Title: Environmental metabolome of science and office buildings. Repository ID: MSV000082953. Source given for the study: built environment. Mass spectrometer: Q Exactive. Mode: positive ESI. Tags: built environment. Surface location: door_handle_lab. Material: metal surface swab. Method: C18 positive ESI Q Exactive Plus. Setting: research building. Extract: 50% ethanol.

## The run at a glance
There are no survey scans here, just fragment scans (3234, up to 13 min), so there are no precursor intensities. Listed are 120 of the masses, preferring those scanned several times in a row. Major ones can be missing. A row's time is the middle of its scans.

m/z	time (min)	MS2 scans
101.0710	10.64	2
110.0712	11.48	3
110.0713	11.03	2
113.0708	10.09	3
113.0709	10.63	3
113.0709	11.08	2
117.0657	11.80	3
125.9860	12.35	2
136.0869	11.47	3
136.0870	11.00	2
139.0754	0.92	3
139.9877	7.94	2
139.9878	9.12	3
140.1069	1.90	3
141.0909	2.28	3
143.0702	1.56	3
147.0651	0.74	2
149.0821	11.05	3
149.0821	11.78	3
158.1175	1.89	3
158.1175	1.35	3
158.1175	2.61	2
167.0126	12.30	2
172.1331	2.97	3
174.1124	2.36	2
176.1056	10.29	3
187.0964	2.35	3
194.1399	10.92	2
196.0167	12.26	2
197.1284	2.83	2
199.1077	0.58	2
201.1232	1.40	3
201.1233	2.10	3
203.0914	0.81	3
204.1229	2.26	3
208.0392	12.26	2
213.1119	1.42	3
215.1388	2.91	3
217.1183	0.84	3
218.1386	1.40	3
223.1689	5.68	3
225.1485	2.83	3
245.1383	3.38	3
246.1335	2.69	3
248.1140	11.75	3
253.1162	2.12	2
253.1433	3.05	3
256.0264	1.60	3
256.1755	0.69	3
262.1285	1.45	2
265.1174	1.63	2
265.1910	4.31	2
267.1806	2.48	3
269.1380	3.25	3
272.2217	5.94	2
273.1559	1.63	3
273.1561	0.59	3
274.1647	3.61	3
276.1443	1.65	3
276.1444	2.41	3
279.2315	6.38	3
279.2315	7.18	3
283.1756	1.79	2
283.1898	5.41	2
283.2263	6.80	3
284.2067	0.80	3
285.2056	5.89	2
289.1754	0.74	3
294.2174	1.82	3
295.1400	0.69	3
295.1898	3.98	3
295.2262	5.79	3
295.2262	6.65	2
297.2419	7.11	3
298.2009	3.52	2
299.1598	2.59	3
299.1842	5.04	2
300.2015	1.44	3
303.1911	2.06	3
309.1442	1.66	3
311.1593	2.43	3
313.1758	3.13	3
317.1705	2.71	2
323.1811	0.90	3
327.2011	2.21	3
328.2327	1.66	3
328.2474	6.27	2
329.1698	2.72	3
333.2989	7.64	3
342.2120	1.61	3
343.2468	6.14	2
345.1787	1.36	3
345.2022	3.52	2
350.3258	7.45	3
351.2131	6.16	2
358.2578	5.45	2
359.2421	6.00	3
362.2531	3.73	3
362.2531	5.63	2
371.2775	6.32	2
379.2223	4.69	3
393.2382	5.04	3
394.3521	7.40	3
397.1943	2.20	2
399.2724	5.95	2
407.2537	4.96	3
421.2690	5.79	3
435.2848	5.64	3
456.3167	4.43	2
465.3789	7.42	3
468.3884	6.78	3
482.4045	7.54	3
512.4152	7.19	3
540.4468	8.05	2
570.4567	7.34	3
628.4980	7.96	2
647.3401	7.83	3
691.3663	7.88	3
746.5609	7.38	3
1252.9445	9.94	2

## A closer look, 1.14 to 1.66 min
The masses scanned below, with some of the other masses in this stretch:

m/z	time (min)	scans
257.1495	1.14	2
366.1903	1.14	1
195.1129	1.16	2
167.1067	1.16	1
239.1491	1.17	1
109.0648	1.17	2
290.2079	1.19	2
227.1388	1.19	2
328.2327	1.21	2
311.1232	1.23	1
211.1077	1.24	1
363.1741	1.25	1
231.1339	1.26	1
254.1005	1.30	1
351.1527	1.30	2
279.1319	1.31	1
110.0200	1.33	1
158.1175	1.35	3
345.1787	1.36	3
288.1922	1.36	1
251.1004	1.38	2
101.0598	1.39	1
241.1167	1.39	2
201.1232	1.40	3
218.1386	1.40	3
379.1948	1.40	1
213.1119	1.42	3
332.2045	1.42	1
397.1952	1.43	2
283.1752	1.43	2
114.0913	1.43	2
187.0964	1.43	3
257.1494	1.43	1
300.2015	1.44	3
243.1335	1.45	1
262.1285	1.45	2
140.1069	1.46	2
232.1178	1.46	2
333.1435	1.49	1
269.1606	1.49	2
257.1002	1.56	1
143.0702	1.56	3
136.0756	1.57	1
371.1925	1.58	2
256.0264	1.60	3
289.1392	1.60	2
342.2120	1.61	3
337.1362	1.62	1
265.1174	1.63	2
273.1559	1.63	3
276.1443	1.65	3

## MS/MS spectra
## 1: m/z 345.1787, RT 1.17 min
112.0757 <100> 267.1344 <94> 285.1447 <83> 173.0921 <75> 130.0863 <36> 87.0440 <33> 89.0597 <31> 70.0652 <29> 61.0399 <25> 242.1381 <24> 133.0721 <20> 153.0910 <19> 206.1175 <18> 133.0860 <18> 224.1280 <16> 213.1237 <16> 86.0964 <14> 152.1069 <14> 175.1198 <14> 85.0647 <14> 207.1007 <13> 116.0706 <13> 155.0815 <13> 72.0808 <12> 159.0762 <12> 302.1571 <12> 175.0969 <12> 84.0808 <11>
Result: Possibly a dimer of the ion at 173.0921. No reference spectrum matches. No formula scored well. Small ions: 173.0921 C7H13N2O3+, 159.0762 C6H11N2O3+, 155.0815 C7H11N2O2+, 153.0910 C9H13O2+, 152.1069 C9H14NO+, 133.0860 C6H13O3+, 130.0863 C6H12NO2+, 116.0706 C5H10NO2+, 112.0757 C6H10NO+, 89.0597 C4H9O2+, 87.0440 C4H7O2+, 86.0964 C5H12N+, 85.0647 C5H9O+, 84.0808 C5H10N+, 72.0808 C4H10N+, 70.0652 C4H8N+. Possible markers: 133.0860 (polyethylene glycol unit), 89.0597 (polyethylene glycol unit), 70.0652 (proline immonium).

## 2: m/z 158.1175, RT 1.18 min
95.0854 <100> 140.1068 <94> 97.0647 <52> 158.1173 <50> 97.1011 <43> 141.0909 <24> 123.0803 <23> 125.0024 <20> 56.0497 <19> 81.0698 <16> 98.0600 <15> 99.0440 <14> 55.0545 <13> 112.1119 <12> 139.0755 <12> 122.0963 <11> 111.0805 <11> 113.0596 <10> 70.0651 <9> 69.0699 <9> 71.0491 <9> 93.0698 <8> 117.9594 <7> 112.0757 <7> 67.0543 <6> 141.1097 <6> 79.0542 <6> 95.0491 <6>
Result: Ion formula C8H16NO2+; adduct and structure open.
Peak assignments:
m/z 55.0545 C4H7+
m/z 56.0497 C3H6N+
m/z 67.0543 C5H7+
m/z 69.0699 C5H9+
m/z 70.0651 C4H8N+
m/z 71.0491 C4H7O+
m/z 79.0542 C6H7+
m/z 81.0698 C6H9+
m/z 93.0698 C7H9+
m/z 95.0491 C6H7O+
m/z 95.0854 C7H11+
m/z 97.0647 C6H9O+
m/z 97.1011 C7H13+
m/z 98.0600 C5H8NO+
m/z 99.0440 C5H7O2+
m/z 111.0805 C7H11O+
m/z 112.0757 C6H10NO+
m/z 112.1119 C7H14N+
m/z 113.0596 C6H9O2+
m/z 122.0963 C8H12N+
m/z 123.0803 C8H11O+
m/z 140.1068 C8H14NO+
m/z 141.0909 C8H13O2+
m/z 158.1173 C8H16NO2+ (precursor)

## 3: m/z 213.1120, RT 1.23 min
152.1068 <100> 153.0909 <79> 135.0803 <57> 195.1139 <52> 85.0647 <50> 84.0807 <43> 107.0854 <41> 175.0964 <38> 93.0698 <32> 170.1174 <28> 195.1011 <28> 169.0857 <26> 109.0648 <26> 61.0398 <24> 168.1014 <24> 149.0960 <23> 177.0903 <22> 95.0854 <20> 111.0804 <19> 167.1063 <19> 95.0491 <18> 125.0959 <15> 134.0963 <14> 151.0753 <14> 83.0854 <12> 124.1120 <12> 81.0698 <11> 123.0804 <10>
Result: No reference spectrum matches. No formula scored well. Precursor loses H2O to 195.1011, 2 H2O to 177.0903, C2H4O2 to 153.0909, CH2O2 + H2O to 149.0960. Small ions: 152.1068 C9H14NO+, 149.0960 C10H13O+, 135.0803 C9H11O+, 134.0963 C9H12N+, 125.0959 C8H13O+, 123.0804 C8H11O+, 111.0804 C7H11O+, 109.0648 C7H9O+, 107.0854 C8H11+, 95.0854 C7H11+, 95.0491 C6H7O+, 93.0698 C7H9+, 85.0647 C5H9O+, 84.0807 C5H10N+, 83.0854 C6H11+, 81.0698 C6H9+. Possible markers: 84.0807 (lysine or pipecolate immonium).

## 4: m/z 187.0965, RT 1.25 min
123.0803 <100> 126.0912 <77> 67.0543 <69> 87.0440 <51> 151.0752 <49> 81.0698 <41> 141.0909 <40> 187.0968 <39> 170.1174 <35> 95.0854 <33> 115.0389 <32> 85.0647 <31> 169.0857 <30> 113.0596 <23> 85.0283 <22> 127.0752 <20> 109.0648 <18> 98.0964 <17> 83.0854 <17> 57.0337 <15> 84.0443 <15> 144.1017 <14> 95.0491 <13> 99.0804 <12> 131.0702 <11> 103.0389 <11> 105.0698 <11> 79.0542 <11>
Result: C9H15O4+; most likely C9H14O4 as [M+H]+. No structure assigned.
Peak assignments:
m/z 57.0337 C3H5O+
m/z 67.0543 C5H7+
m/z 79.0542 C6H7+
m/z 81.0698 C6H9+
m/z 83.0854 C6H11+
m/z 85.0283 C4H5O2+
m/z 85.0647 C5H9O+
m/z 87.0440 C4H7O2+
m/z 95.0491 C6H7O+
m/z 95.0854 C7H11+
m/z 99.0804 C6H11O+
m/z 103.0389 C4H7O3+
m/z 105.0698 C8H9+
m/z 109.0648 C7H9O+
m/z 113.0596 C6H9O2+
m/z 115.0389 C5H7O3+
m/z 123.0803 C8H11O+
m/z 127.0752 C7H11O2+
m/z 131.0702 C6H11O3+
m/z 141.0909 C8H13O2+
m/z 151.0752 C9H11O2+
m/z 169.0857 C9H13O3+
m/z 187.0968 C9H15O4+ (precursor)

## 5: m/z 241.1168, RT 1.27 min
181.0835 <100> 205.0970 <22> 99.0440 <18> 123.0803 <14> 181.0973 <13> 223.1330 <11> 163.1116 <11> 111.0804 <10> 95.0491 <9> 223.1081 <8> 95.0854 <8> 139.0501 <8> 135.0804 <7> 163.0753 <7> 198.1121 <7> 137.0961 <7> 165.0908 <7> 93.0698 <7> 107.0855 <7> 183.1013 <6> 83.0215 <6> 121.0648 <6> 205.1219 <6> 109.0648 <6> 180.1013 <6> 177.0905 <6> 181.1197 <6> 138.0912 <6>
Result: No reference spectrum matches. No formula scored well. Precursor loses 2 H2O to 205.0970. Small ions: 163.1116 C11H15O+, 139.0501 C6H7N2O2+, 138.0912 C8H12NO+, 137.0961 C9H13O+, 135.0804 C9H11O+, 123.0803 C8H11O+, 121.0648 C8H9O+, 111.0804 C7H11O+, 109.0648 C7H9O+, 107.0855 C8H11+, 99.0440 C5H7O2+, 95.0854 C7H11+, 95.0491 C6H7O+, 93.0698 C7H9+.

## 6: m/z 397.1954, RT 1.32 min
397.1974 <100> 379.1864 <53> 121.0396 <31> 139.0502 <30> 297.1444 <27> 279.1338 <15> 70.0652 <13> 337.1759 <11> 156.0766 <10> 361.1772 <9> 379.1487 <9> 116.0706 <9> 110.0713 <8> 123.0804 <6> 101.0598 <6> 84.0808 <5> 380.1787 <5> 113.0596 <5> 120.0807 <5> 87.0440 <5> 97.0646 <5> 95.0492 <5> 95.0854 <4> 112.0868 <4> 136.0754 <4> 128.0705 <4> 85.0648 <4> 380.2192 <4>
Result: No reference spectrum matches. Tentative formulas, best first: C19H29N2O7+ 0.35; C18H26N6NaO3+ 0.09. Small ions: 156.0766 C6H10N3O2+, 139.0502 C6H7N2O2+, 136.0754 C8H10NO+, 128.0705 C6H10NO2+, 123.0804 C8H11O+, 120.0807 C8H10N+, 116.0706 C5H10NO2+, 113.0596 C6H9O2+, 112.0868 C5H10N3+, 110.0713 C5H8N3+, 101.0598 C5H9O2+, 97.0646 C6H9O+, 95.0854 C7H11+, 95.0492 C6H7O+, 87.0440 C4H7O2+, 85.0648 C5H9O+, 84.0808 C5H10N+, 70.0652 C4H8N+. Possible markers: 110.0713 (histidine immonium), 70.0652 (proline immonium).

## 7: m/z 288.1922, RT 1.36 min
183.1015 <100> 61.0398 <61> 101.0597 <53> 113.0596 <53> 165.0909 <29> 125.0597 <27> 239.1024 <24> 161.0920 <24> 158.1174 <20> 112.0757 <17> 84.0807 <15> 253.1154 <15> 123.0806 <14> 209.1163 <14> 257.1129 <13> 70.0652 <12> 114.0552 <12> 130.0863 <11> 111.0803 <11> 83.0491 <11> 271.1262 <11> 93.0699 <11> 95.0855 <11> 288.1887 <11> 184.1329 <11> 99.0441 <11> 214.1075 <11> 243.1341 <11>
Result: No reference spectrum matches. No formula scored well. Precursor loses C2H7N to 243.1341. Small ions: 161.0920 C6H13N2O3+, 158.1174 C8H16NO2+, 130.0863 C6H12NO2+, 125.0597 C7H9O2+, 123.0806 C8H11O+, 114.0552 C5H8NO2+, 113.0596 C6H9O2+, 112.0757 C6H10NO+, 111.0803 C7H11O+, 101.0597 C5H9O2+, 99.0441 C5H7O2+, 95.0855 C7H11+, 93.0699 C7H9+, 84.0807 C5H10N+, 83.0491 C5H7O+, 70.0652 C4H8N+. Possible markers: 84.0807 (lysine or pipecolate immonium).

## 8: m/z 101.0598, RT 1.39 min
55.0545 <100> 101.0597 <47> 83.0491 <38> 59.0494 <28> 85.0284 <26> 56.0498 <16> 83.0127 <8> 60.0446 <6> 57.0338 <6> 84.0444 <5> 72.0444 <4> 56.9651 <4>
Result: Tentatively 5-valerolactone, O=C1CCCCO1 or a related isomer (C5H8O2, [M+H]+).
Peak assignments:
m/z 55.0545 C4H7+
m/z 57.0338 C3H5O+
m/z 59.0494 C3H7O+
m/z 83.0491 C5H7O+
m/z 85.0284 C4H5O2+
m/z 101.0597 C5H9O2+ (precursor)
Structure candidates for C5H8O2 [M+H]+, most likely first:
5-valerolactone, O=C1CCCCO1, p=0.27
Gamma-Valerolactone, CC1CCC(=O)O1, p=0.06
4-pentenoic acid, C=CCCC(=O)O, p=0.04
none of these, p=0.63

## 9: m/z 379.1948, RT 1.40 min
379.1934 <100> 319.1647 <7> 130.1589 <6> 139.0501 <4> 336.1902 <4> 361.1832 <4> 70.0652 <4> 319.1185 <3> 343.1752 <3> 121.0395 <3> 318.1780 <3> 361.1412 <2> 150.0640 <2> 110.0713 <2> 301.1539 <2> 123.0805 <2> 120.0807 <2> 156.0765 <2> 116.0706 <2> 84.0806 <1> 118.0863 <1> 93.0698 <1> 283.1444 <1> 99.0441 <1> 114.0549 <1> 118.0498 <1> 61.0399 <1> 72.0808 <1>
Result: Ion formula probably C16H28N4NaO5+.
Peak assignments:
m/z 70.0652 C4H8N+
m/z 72.0808 C4H10N+
m/z 84.0806 C5H10N+
m/z 93.0698 C7H9+
m/z 99.0441 C5H7O2+
m/z 110.0713 C5H8N3+
m/z 114.0549 C5H8NO2+
m/z 116.0706 C5H10NO2+
m/z 118.0498 C4H8NO3+
m/z 118.0863 C5H12NO2+
m/z 120.0807 C8H10N+
m/z 121.0395 C6H5N2O+
m/z 123.0805 C8H11O+
m/z 130.1589 C8H20N+
m/z 139.0501 C6H7N2O2+
m/z 150.0640 C5H9N3NaO+
m/z 156.0765 C6H10N3O2+
m/z 318.1780 C15H25N3NaO3+
m/z 336.1902 C15H27N3NaO4+
m/z 361.1832 C16H26N4NaO4+
m/z 379.1934 C16H28N4NaO5+ (precursor)

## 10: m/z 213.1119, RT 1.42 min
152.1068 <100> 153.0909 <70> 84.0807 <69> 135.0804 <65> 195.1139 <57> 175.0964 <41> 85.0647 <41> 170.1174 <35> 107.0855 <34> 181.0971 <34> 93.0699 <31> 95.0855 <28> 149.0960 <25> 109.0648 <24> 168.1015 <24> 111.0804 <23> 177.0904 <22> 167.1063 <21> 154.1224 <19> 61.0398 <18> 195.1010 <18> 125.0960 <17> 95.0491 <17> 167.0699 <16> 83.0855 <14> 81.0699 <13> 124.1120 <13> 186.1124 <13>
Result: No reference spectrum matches. No formula scored well. Precursor loses 2 H2O to 177.0904, CH2O2 to 167.1063, C2H4O2 to 153.0909, CH2O2 + H2O to 149.0960. Small ions: 152.1068 C9H14NO+, 149.0960 C10H13O+, 135.0804 C9H11O+, 125.0960 C8H13O+, 111.0804 C7H11O+, 109.0648 C7H9O+, 107.0855 C8H11+, 95.0855 C7H11+, 95.0491 C6H7O+, 93.0699 C7H9+, 85.0647 C5H9O+, 84.0807 C5H10N+, 83.0855 C6H11+, 81.0699 C6H9+. Possible markers: 84.0807 (lysine or pipecolate immonium).

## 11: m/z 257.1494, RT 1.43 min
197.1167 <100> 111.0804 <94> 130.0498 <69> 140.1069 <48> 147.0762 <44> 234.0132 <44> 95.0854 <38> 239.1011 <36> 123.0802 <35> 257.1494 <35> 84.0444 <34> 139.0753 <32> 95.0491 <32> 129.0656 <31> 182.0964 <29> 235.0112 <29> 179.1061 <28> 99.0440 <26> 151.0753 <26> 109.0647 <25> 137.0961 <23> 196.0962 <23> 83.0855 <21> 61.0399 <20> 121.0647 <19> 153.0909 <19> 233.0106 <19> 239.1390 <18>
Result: C12H21N2O4+; most likely C12H20N2O4 as [M+H]+. No structure assigned. Class: Carboxylic acids and derivatives.
Peak assignments:
m/z 83.0855 C6H11+
m/z 84.0444 C4H6NO+
m/z 95.0491 C6H7O+
m/z 95.0854 C7H11+
m/z 99.0440 C5H7O2+
m/z 109.0647 C7H9O+
m/z 111.0804 C7H11O+
m/z 121.0647 C8H9O+
m/z 123.0802 C8H11O+
m/z 129.0656 C5H9N2O2+
m/z 130.0498 C5H8NO3+
m/z 137.0961 C9H13O+
m/z 139.0753 C8H11O2+
m/z 140.1069 C8H14NO+
m/z 147.0762 C5H11N2O3+
m/z 151.0753 C9H11O2+
m/z 153.0909 C9H13O2+
m/z 179.1061 C11H15O2+
m/z 196.0962 C10H14NO3+
m/z 197.1167 C11H17O3+
m/z 239.1390 C12H19N2O3+
m/z 257.1494 C12H21N2O4+ (precursor)

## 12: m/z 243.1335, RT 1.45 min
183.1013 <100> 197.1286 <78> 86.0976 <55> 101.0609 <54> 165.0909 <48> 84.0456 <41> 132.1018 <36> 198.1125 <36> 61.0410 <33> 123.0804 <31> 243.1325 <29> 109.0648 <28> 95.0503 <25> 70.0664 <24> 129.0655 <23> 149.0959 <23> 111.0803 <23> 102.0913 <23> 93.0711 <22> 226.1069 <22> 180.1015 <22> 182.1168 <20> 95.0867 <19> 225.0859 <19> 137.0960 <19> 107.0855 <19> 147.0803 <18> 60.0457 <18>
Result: Ion formula C11H19N2O4+; adduct and structure open. Class: Carboxylic acids and derivatives.
Peak assignments:
m/z 102.0913 C5H12NO+
m/z 107.0855 C8H11+
m/z 109.0648 C7H9O+
m/z 111.0803 C7H11O+
m/z 123.0804 C8H11O+
m/z 129.0655 C5H9N2O2+
m/z 132.1018 C6H14NO2+
m/z 137.0960 C9H13O+
m/z 147.0803 C10H11O+
m/z 149.0959 C10H13O+
m/z 165.0909 C10H13O2+
m/z 180.1015 C10H14NO2+
m/z 182.1168 C10H16NO2+
m/z 183.1013 C10H15O3+
m/z 197.1286 C10H17N2O2+
m/z 198.1125 C10H16NO3+
m/z 226.1069 C11H16NO4+
m/z 243.1325 C11H19N2O4+ (precursor)

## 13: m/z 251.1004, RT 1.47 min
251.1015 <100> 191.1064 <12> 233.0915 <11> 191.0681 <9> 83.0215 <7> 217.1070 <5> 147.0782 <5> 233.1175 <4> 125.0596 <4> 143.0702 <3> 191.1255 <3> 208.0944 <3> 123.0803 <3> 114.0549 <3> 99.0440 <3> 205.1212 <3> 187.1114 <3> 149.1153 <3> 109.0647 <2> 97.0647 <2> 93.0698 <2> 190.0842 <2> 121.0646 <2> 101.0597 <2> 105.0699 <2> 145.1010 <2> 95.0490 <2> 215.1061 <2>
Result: C10H16N2NaO4+; most likely C10H16N2O4 as [M+Na]+. No structure assigned. Another ion of the same compound would help confirm this.
Peak assignments:
m/z 93.0698 C7H9+
m/z 95.0490 C6H7O+
m/z 97.0647 C6H9O+
m/z 99.0440 C5H7O2+
m/z 101.0597 C5H9O2+
m/z 105.0699 C8H9+
m/z 109.0647 C7H9O+
m/z 114.0549 C5H8NO2+
m/z 121.0646 C8H9O+
m/z 123.0803 C8H11O+
m/z 125.0596 C7H9O2+
m/z 143.0702 C7H11O3+
m/z 147.0782 C8H12NaO+
m/z 190.0842 C9H13NNaO2+
m/z 191.0681 C9H12NaO3+
m/z 208.0944 C9H15NNaO3+
m/z 251.1015 C10H16N2NaO4+ (precursor)

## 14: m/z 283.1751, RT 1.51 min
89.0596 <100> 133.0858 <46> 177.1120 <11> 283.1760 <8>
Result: C12H26O7, seen as [M+H]+. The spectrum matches Hexaethylene glycol, O(CCOCCO)CCOCCOCCOCCO (MSI level 2). Class: Organic oxygen compounds > Organooxygen compounds.
Peak assignments:
m/z 89.0596 C4H9O2+ from *CCOCCO
m/z 133.0858 C6H13O3+ from *CCOCCOCCO
m/z 177.1120 C8H17O4+ from *CCOCCOCCOCCO
m/z 283.1760 C12H27O7+ (precursor)

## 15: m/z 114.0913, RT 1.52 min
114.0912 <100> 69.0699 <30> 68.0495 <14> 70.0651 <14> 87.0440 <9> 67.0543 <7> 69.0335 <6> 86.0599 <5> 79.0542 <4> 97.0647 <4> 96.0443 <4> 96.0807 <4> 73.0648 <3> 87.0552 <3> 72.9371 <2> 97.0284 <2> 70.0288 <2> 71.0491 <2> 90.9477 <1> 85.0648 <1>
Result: C6H12NO+; most likely C6H11NO as [M+H]+. No structure assigned.
Peak assignments:
m/z 67.0543 C5H7+
m/z 68.0495 C4H6N+
m/z 69.0335 C4H5O+
m/z 69.0699 C5H9+
m/z 70.0288 C3H4NO+
m/z 70.0651 C4H8N+
m/z 71.0491 C4H7O+
m/z 73.0648 C4H9O+
m/z 79.0542 C6H7+
m/z 85.0648 C5H9O+
m/z 86.0599 C4H8NO+
m/z 96.0807 C6H10N+
m/z 97.0647 C6H9O+
m/z 114.0912 C6H12NO+ (precursor)
Structure candidates for C6H11NO [M+H]+, most likely first:
Caprolactam, OC1=NCCCCC1, p=0.37
none of these, p=0.63

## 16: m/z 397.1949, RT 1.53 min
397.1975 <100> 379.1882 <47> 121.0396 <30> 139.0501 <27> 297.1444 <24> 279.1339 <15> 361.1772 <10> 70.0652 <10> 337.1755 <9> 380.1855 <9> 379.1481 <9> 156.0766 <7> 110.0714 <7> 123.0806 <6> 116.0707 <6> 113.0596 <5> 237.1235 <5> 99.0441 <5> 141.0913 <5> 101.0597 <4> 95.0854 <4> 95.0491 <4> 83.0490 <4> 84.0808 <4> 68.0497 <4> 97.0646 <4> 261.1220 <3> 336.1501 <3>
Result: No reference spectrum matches. No formula scored well. Small ions: 156.0766 C6H10N3O2+, 141.0913 C8H13O2+, 139.0501 C6H7N2O2+, 123.0806 C8H11O+, 116.0707 C5H10NO2+, 113.0596 C6H9O2+, 110.0714 C5H8N3+, 101.0597 C5H9O2+, 99.0441 C5H7O2+, 97.0646 C6H9O+, 95.0854 C7H11+, 95.0491 C6H7O+, 84.0808 C5H10N+, 83.0490 C5H7O+, 70.0652 C4H8N+, 68.0497 C4H6N+. Possible markers: 70.0652 (proline immonium).

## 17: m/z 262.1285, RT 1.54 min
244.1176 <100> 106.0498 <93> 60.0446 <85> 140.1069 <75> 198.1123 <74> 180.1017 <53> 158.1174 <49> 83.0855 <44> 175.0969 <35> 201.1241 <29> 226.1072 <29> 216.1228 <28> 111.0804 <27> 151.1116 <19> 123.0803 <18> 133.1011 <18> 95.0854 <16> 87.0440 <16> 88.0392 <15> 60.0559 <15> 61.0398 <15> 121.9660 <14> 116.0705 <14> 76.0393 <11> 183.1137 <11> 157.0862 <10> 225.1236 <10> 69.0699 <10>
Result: C11H20NO6+; most likely C11H19NO6 as [M+H]+. No structure assigned.
Peak assignments:
m/z 60.0446 C2H6NO+
m/z 69.0699 C5H9+
m/z 76.0393 C2H6NO2+
m/z 83.0855 C6H11+
m/z 87.0440 C4H7O2+
m/z 88.0392 C3H6NO2+
m/z 95.0854 C7H11+
m/z 106.0498 C3H8NO3+
m/z 111.0804 C7H11O+
m/z 116.0705 C5H10NO2+
m/z 123.0803 C8H11O+
m/z 133.1011 C10H13+
m/z 140.1069 C8H14NO+
m/z 151.1116 C10H15O+
m/z 157.0862 C8H13O3+
m/z 158.1174 C8H16NO2+
m/z 175.0969 C8H15O4+
m/z 180.1017 C10H14NO2+
m/z 198.1123 C10H16NO3+
m/z 216.1228 C10H18NO4+
m/z 226.1072 C11H16NO4+
m/z 244.1176 C11H18NO5+
Structure candidates for C11H19NO6 [M+H]+, most likely first:
O=C(O)CCCCCCC(=O)NC(CO)C(=O)O (in silico), p=0.18
none of these, p=0.82

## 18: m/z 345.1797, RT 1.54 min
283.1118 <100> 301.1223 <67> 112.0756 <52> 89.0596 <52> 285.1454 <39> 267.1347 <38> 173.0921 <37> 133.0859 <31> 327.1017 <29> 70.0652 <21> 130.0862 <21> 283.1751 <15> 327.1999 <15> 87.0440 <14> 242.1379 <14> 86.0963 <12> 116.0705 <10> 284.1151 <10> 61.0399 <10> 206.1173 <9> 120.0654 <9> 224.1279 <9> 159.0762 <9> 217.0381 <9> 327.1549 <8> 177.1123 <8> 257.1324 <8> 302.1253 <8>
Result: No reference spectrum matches. No formula scored well. Small ions: 173.0921 C7H13N2O3+, 159.0762 C6H11N2O3+, 133.0859 C6H13O3+, 130.0862 C6H12NO2+, 120.0654 C4H10NO3+, 116.0705 C5H10NO2+, 112.0756 C6H10NO+, 89.0596 C4H9O2+, 87.0440 C4H7O2+, 86.0963 C5H12N+, 70.0652 C4H8N+. Possible markers: 133.0859 (polyethylene glycol unit), 89.0596 (polyethylene glycol unit), 70.0652 (proline immonium).

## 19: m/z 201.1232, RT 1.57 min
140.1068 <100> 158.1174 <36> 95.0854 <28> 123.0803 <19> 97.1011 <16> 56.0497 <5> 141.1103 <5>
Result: Ion formula C9H17N2O3+; adduct and structure open.
Peak assignments:
m/z 56.0497 C3H6N+
m/z 95.0854 C7H11+
m/z 97.1011 C7H13+
m/z 123.0803 C8H11O+
m/z 140.1068 C8H14NO+
m/z 158.1174 C8H16NO2+

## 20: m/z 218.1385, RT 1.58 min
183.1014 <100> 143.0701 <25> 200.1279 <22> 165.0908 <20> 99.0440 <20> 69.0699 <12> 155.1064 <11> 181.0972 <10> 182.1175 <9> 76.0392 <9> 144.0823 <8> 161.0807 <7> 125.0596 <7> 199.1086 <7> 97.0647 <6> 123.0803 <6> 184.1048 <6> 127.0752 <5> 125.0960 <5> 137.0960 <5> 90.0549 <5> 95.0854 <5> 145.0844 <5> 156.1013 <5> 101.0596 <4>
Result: Ion formula C10H20NO4+; adduct and structure open.
Peak assignments:
m/z 69.0699 C5H9+
m/z 95.0854 C7H11+
m/z 97.0647 C6H9O+
m/z 99.0440 C5H7O2+
m/z 101.0596 C5H9O2+
m/z 123.0803 C8H11O+
m/z 125.0596 C7H9O2+
m/z 125.0960 C8H13O+
m/z 127.0752 C7H11O2+
m/z 137.0960 C9H13O+
m/z 143.0701 C7H11O3+
m/z 155.1064 C9H15O2+
m/z 156.1013 C8H14NO2+
m/z 161.0807 C7H13O4+
m/z 165.0908 C10H13O2+
m/z 182.1175 C10H16NO2+
m/z 183.1014 C10H15O3+
m/z 200.1279 C10H18NO3+

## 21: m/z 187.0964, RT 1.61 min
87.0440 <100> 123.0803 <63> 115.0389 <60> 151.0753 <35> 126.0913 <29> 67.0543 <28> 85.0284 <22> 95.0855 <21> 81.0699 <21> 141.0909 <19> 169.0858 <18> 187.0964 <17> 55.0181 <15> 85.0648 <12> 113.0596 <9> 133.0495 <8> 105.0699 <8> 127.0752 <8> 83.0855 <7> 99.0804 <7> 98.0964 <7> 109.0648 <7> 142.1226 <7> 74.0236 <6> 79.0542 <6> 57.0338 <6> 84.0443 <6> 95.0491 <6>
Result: Ion formula C9H15O4+; adduct and structure open.
Peak assignments:
m/z 55.0181 C3H3O+
m/z 57.0338 C3H5O+
m/z 67.0543 C5H7+
m/z 79.0542 C6H7+
m/z 81.0699 C6H9+
m/z 83.0855 C6H11+
m/z 85.0284 C4H5O2+
m/z 85.0648 C5H9O+
m/z 87.0440 C4H7O2+
m/z 95.0491 C6H7O+
m/z 95.0855 C7H11+
m/z 99.0804 C6H11O+
m/z 105.0699 C8H9+
m/z 109.0648 C7H9O+
m/z 113.0596 C6H9O2+
m/z 115.0389 C5H7O3+
m/z 123.0803 C8H11O+
m/z 127.0752 C7H11O2+
m/z 133.0495 C5H9O4+
m/z 141.0909 C8H13O2+
m/z 151.0753 C9H11O2+
m/z 169.0858 C9H13O3+
m/z 187.0964 C9H15O4+ (precursor)

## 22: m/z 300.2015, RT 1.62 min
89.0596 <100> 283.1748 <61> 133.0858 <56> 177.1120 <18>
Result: Elutes with scan 14, and the two masses fit one molecule, C12H26O7, as [M+H]+ there and [M+NH4]+ here. Best structure, with high confidence: Hexaethylene glycol, OCCOCCOCCOCCOCCOCCO (C12H26O7, [M+NH4]+). Class: Organooxygen compounds.
Peak assignments:
m/z 89.0596 C4H9O2+ from *CCOCCO
m/z 133.0858 C6H13O3+ from *CCOCCOCCO
m/z 283.1748 C12H27O7+
Structure candidates for C12H26O7 [M+NH4]+, most likely first:
Hexaethylene glycol, OCCOCCOCCOCCOCCOCCO, p=0.95
none of these, p=0.05

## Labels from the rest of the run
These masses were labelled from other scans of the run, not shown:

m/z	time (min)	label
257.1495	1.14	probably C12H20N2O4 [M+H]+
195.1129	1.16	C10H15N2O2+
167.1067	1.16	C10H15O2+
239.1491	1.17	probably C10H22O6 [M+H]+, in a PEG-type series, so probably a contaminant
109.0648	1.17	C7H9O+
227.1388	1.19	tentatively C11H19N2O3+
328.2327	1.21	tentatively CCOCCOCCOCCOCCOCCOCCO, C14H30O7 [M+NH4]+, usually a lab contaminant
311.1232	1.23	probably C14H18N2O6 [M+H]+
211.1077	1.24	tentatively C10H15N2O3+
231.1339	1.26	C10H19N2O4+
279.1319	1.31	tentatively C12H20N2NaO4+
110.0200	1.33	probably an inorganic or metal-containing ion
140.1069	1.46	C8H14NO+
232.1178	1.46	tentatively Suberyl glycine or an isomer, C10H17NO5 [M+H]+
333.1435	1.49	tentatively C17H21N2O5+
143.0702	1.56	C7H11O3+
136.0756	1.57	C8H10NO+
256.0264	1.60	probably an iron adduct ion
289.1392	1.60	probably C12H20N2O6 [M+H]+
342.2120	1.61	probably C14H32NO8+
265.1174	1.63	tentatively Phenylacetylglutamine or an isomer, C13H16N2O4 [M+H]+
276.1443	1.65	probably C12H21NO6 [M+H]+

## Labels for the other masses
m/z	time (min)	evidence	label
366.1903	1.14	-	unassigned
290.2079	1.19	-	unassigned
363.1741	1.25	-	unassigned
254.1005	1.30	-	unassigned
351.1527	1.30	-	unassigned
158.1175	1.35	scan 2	C8H16NO2+
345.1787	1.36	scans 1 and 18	unassigned
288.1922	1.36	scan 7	unassigned
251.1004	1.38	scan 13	probably C10H16N2O4 [M+Na]+
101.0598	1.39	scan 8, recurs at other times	tentatively 5-valerolactone or an isomer, C5H8O2 [M+H]+ (perhaps background, or a peak's tail)
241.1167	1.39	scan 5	unassigned
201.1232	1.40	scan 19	C9H17N2O3+
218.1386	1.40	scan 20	C10H20NO4+
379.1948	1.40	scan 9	tentatively C16H28N4NaO5+
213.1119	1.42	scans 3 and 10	unassigned
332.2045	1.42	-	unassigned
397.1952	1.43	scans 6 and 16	unassigned
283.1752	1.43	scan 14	putatively Hexaethylene glycol, C12H26O7 [M+H]+, usually a lab contaminant
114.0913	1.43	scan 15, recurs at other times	probably C6H11NO [M+H]+ (perhaps background, or a peak's tail)
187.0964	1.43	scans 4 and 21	probably C9H14O4 [M+H]+
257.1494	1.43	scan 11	probably C12H20N2O4 [M+H]+
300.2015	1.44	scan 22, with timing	probably [M+NH4]+ of the molecule that gives 283.1752 (putatively Hexaethylene glycol), usually a lab contaminant
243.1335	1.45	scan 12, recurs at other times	C11H19N2O4+ (perhaps background, or a peak's tail)
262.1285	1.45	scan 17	probably C11H19NO6 [M+H]+
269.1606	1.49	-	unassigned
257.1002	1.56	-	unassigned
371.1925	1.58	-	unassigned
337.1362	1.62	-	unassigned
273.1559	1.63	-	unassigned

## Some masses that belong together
- At 1.43 min, 2 masses probably come from one molecule, putatively Hexaethylene glycol (C12H26O7), usually a lab contaminant: 283.1752 [M+H]+ and 300.2015 [M+NH4]+.